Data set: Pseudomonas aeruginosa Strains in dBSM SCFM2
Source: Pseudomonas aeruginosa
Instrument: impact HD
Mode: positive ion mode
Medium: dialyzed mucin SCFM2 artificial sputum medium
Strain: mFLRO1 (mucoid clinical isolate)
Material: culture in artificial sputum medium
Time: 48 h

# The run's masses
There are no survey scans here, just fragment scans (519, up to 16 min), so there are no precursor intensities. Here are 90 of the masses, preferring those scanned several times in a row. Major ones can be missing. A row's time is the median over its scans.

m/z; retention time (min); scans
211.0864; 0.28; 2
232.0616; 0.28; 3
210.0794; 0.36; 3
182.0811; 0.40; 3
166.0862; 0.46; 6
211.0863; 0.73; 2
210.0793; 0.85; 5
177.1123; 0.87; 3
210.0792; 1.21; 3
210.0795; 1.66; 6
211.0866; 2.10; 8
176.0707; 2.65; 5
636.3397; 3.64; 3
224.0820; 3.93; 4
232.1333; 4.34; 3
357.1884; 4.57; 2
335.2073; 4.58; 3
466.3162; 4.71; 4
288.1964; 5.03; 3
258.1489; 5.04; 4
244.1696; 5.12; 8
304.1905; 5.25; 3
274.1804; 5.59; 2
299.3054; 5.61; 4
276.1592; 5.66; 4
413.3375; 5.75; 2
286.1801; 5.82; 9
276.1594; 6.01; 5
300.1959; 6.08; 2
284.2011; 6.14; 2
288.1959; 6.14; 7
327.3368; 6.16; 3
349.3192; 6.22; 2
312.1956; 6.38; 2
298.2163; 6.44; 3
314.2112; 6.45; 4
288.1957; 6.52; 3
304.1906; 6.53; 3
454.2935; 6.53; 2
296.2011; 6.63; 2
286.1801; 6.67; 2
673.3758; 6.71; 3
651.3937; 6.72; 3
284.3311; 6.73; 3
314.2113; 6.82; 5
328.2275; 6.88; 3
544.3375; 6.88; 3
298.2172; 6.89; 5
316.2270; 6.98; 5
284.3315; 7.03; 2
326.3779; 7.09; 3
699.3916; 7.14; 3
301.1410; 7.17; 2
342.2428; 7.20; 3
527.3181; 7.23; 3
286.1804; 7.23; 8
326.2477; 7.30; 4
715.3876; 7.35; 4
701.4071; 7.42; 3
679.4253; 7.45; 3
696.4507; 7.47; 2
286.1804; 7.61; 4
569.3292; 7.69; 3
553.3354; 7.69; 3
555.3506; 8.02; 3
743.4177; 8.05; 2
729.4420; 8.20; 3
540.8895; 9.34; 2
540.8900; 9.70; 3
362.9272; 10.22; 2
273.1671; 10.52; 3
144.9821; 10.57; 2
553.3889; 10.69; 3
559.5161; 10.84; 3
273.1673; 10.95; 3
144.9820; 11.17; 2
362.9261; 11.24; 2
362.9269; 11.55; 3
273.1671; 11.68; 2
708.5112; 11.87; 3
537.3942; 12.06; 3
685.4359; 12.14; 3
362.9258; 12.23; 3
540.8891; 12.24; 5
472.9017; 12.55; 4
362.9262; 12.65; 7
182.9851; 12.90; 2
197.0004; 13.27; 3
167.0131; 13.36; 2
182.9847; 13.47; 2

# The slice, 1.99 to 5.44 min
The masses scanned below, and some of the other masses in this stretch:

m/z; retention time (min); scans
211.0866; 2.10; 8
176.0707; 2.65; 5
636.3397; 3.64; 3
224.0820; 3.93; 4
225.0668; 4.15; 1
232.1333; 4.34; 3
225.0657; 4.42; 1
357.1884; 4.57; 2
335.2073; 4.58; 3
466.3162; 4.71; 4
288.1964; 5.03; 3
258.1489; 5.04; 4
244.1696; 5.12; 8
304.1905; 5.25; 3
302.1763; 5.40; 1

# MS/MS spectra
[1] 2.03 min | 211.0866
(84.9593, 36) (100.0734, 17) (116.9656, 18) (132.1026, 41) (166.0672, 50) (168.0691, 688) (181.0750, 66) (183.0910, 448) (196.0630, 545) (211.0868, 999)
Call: Tentative composition C13H11N2O+. This spectrum alone may not be enough to confirm it.
Assigned peaks: m/z 211.0868 C13H11N2O+ precursor; m/z 196.0630 C12H8N2O+•; m/z 183.0910 C12H11N2+; m/z 181.0750 C12H9N2+
Ranked candidates for C13H10N2O [M+H]+: Pyocyanin, C[n+]1c2ccccc2nc2c([O-])cccc21 (0.20); 2-Methoxyphenazine, COc1ccc2nc3ccccc3nc2c1 (0.06); something else (0.74)

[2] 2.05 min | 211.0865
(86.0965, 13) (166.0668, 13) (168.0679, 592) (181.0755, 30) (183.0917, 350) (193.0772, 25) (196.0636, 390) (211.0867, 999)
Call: [M+H]+ of C13H10N2O; best candidate, uncertain: Pyocyanin, C[n+]1c2ccccc2nc2c([O-])cccc21. Class: Diazanaphthalenes.
Assigned peaks: m/z 211.0867 C13H11N2O+ precursor; m/z 196.0636 C12H8N2O+•; m/z 183.0917 C12H11N2+; m/z 181.0755 C12H9N2+; m/z 168.0679 C11H8N2+•
Ranked candidates for C13H10N2O [M+H]+: Pyocyanin, C[n+]1c2ccccc2nc2c([O-])cccc21 (0.60); something else (0.40)

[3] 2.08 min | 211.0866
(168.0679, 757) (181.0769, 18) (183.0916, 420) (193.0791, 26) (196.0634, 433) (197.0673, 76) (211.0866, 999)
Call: Level 2: Pyocyanin | C13H10N2O | [M+H]+ | Cn1c2cccc(=O)c-2nc2ccccc21.
Assigned peaks: m/z 211.0866 C13H11N2O+ precursor; m/z 196.0634 C12H8N2O+•; m/z 183.0916 C12H11N2+; m/z 168.0679 C11H8N2+•

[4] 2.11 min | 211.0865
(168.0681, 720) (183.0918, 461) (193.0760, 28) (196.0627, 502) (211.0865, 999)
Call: [M+H]+ of C13H10N2O; best candidate, uncertain: Pyocyanin, C[n+]1c2ccccc2nc2c([O-])cccc21.
Assigned peaks: m/z 211.0865 C13H11N2O+ precursor; m/z 196.0627 C12H8N2O+•; m/z 183.0918 C12H11N2+; m/z 168.0681 C11H8N2+•
Ranked candidates for C13H10N2O [M+H]+: Pyocyanin, C[n+]1c2ccccc2nc2c([O-])cccc21 (0.60); something else (0.40)

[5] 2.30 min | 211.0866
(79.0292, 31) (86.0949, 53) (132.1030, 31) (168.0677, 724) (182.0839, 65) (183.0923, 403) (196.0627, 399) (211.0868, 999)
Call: [M+H]+ of C13H10N2O; best candidate, uncertain: Pyocyanin, C[n+]1c2ccccc2nc2c([O-])cccc21.
Assigned peaks: m/z 211.0868 C13H11N2O+ precursor; m/z 196.0627 C12H8N2O+•; m/z 168.0677 C11H8N2+•; m/z 79.0292 C4H3N2+
Ranked candidates for C13H10N2O [M+H]+: Pyocyanin, C[n+]1c2ccccc2nc2c([O-])cccc21 (0.59); something else (0.41)

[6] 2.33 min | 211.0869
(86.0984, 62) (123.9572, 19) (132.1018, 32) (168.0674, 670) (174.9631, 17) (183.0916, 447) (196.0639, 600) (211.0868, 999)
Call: [M+H]+ of C13H10N2O; best candidate, uncertain: Pyocyanin, C[n+]1c2ccccc2nc2c([O-])cccc21.
Assigned peaks: m/z 211.0868 C13H11N2O+ precursor; m/z 183.0916 C12H11N2+; m/z 168.0674 C11H8N2+•
Ranked candidates for C13H10N2O [M+H]+: Pyocyanin, C[n+]1c2ccccc2nc2c([O-])cccc21 (0.59); something else (0.41)

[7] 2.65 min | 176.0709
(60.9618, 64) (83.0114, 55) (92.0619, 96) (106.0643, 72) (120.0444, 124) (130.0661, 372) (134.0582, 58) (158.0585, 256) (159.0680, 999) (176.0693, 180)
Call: Likely formula C10H9NO2 ([M+H]+, ion C10H10NO2+).
Assigned peaks: m/z 176.0693 C10H10NO2+ precursor; m/z 159.0680 C10H9NO+•; m/z 120.0444 C7H6NO+; m/z 106.0643 C7H8N+
Ranked candidates for C10H9NO2 [M+H]+: 1-hydroxy-2-methylquinolin-4-one, Cc1cc(=O)c2ccccc2n1O (0.46); something else (0.54)

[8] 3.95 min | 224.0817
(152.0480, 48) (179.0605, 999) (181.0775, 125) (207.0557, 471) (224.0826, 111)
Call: phenazine-1-carboxamide, NC(=O)c1cccc2nc3ccccc3nc12; C13H9N3O, [M+H]+. No standard was run. Class: Diazanaphthalenes.
Assigned peaks: m/z 224.0826 C13H10N3O+ precursor; m/z 207.0557 C13H7N2O+; m/z 179.0605 C12H7N2+
Ranked candidates for C13H9N3O [M+H]+: phenazine-1-carboxamide, NC(=O)c1cccc2nc3ccccc3nc12 (0.93); something else (0.07)

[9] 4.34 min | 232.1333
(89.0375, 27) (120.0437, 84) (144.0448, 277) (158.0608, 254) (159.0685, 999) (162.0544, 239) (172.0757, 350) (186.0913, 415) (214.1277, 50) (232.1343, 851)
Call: Neutral losses: C2H6O to 186.0913. By mass alone: 120.0437 C7H6NO+.

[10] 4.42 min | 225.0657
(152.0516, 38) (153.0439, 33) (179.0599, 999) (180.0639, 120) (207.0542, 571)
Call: [M+H]+, C13H8N2O2, C(=O)(O)c1cccc2nc3ccccc3nc12, phenazine-1-carboxylic acid [level 2].
Assigned peaks: m/z 207.0542 C13H7N2O+; m/z 179.0599 C12H7N2+

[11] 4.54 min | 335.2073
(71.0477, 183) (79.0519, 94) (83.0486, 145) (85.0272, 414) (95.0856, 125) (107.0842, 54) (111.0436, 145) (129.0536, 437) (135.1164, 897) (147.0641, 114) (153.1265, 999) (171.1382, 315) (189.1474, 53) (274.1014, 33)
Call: Tentative composition C16H31O7+. This ion alone may not settle the call.
Assigned peaks: m/z 189.1474 C10H21O3+; m/z 171.1382 C10H19O2+; m/z 153.1265 C10H17O+; m/z 147.0641 C6H11O4+; m/z 135.1164 C10H15+; m/z 129.0536 C6H9O3+; m/z 111.0436 C6H7O2+; m/z 95.0856 C7H11+; m/z 85.0272 C4H5O2+; m/z 83.0486 C5H7O+

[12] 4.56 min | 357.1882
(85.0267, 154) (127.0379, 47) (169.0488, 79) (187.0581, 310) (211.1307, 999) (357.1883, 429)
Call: Likely formula C16H30O7 ([M+Na]+, ion C16H30NaO7+).
Assigned peaks: m/z 357.1883 C16H30NaO7+ precursor; m/z 211.1307 C10H20NaO3+; m/z 187.0581 C6H12NaO5+; m/z 169.0488 C8H9O4+; m/z 127.0379 C6H7O3+; m/z 85.0267 C2H6NaO2+
Ranked candidates for C16H30O7 [M+Na]+: CCCCCCC(C)(CC(=O)O)OC1OC(C)C(O)C(O)C1O (0.11); 3-O-rhamnopyranosyl-3-hydroxydecanoic acid, CCCCCCCC(CC(=O)O)OC1OC(C)C(O)C(O)C1O (0.06); CCCCCCCCC(OC1OC(C)C(O)C(O)C1O)C(=O)O (0.05); CCCC(CCCCCC(=O)O)OC1OC(C)C(O)C(O)C1O (0.04); something else (0.74)

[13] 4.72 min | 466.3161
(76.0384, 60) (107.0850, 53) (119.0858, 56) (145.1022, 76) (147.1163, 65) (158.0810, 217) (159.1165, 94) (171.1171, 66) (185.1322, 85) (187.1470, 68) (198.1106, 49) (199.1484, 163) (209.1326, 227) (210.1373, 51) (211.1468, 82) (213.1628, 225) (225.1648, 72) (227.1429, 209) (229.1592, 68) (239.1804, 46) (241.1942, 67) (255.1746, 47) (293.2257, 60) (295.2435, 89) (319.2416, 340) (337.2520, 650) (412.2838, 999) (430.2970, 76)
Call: [M+H]+, C26H43NO6, CC(CCC(=O)NCC(=O)O)C1CCC2C3C(O)CC4CC(O)CCC4(C)C3CC(O)C12C, glycocholic acid [level 2].
Assigned peaks: m/z 412.2838 C26H38NO3+; m/z 337.2520 C24H33O+; m/z 319.2416 C24H31+; m/z 255.1746 C18H23O+; m/z 241.1942 C18H25+; m/z 229.1592 C16H21O+; m/z 227.1429 C16H19O+; m/z 213.1628 C16H21+; m/z 211.1468 C16H19+; m/z 209.1326 C16H17+; m/z 199.1484 C15H19+; m/z 185.1322 C14H17+; m/z 171.1171 C13H15+; m/z 159.1165 C12H15+; m/z 158.0810 C7H12NO3+ (*C(C)CCC(=O)NCC(=O)O); m/z 147.1163 C11H15+; m/z 119.0858 C9H11+; m/z 107.0850 C8H11+; m/z 76.0384 C2H6NO2+

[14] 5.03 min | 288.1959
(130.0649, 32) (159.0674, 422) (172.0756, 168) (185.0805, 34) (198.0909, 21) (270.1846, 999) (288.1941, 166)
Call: Composition C18H26NO2+; not identified further.
Assigned peaks: m/z 288.1941 C18H26NO2+ precursor; m/z 270.1846 C18H24NO+; m/z 172.0756 C11H10NO+; m/z 159.0674 C10H9NO+•

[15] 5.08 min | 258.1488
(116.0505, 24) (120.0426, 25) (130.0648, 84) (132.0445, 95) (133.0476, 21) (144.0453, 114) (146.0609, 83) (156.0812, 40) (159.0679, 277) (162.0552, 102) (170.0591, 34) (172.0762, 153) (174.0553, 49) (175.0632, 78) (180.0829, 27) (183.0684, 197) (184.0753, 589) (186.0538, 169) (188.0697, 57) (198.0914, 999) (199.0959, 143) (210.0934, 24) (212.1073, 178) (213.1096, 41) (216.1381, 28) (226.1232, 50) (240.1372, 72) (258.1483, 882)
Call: Ranked ion formulas (unconfirmed): C16H20NO2+ 0.95. The first would be C16H19NO2 as [M+H]+. Under C16H20NO2+: fragments: 240.1372 C16H18NO+, 226.1232 C15H16NO+, 212.1073 C14H14NO+, 198.0914 C13H12NO+, 188.0697 C11H10NO2+, 186.0538 C11H8NO2+, 184.0753 C12H10NO+, 174.0553 C10H8NO2+, 172.0762 C11H10NO+, 162.0552 C9H8NO2+, 156.0812 C11H10N+, 132.0445 C8H6NO+, 130.0648 C9H8N+. Neutral losses: C2H6O to 212.1073.

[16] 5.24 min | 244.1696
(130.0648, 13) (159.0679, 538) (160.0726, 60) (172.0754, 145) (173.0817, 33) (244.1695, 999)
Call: HHQ, CCCCCCCc1cc(=O)c2ccccc2[nH]1; C16H21NO, [M+H]+. No standard was run.
Assigned peaks: m/z 244.1695 C16H22NO+ precursor; m/z 172.0754 C11H10NO+ (*CCc1cc(=O)c2ccccc2[nH]1); m/z 159.0679 C10H9NO+•
Ranked candidates for C16H21NO [M+H]+: HHQ, CCCCCCCc1cc(=O)c2ccccc2[nH]1 (1.00); something else (0.00)

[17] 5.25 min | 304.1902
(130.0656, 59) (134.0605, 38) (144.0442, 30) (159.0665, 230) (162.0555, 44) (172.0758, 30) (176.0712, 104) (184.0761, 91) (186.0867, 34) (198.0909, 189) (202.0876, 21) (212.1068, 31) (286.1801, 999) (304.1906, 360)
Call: Tentative composition C18H26NO3+. A better scan would help confirm this.
Assigned peaks: m/z 304.1906 C18H26NO3+ precursor; m/z 286.1801 C18H24NO2+; m/z 176.0712 C10H10NO2+; m/z 162.0555 C9H8NO2+; m/z 130.0656 C9H8N+

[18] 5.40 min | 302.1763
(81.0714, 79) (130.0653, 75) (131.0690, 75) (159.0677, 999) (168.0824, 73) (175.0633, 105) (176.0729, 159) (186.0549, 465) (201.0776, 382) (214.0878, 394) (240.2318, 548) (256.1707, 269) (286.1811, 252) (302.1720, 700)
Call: Neutral losses: CH2O2 to 256.1707. By mass alone: 130.0653 C9H8N+.

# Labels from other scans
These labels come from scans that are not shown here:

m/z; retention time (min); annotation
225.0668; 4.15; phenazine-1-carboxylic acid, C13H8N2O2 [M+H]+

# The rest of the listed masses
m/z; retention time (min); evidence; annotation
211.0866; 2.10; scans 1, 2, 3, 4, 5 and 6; putatively Pyocyanin, C13H10N2O [M+H]+
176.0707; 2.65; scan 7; probably C10H9NO2 [M+H]+
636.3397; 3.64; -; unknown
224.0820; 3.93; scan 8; phenazine-1-carboxamide, C13H9N3O [M+H]+
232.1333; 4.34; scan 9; unknown
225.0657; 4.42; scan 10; putatively phenazine-1-carboxylic acid, C13H8N2O2 [M+H]+
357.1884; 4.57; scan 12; probably C16H30O7 [M+Na]+
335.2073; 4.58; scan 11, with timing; probably [M+H]+ of the molecule that gives 357.1884 (C16H30O7)
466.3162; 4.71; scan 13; putatively glycocholic acid, C26H43NO6 [M+H]+
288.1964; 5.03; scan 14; C18H26NO2+
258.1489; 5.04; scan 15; unknown
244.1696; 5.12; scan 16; HHQ, C16H21NO [M+H]+
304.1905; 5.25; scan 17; tentatively C18H26NO3+
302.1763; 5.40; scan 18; unknown

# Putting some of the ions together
- At 4.57 min, 2 masses probably come from one molecule, C16H30O7: 357.1884 [M+Na]+ and 335.2073 [M+H]+.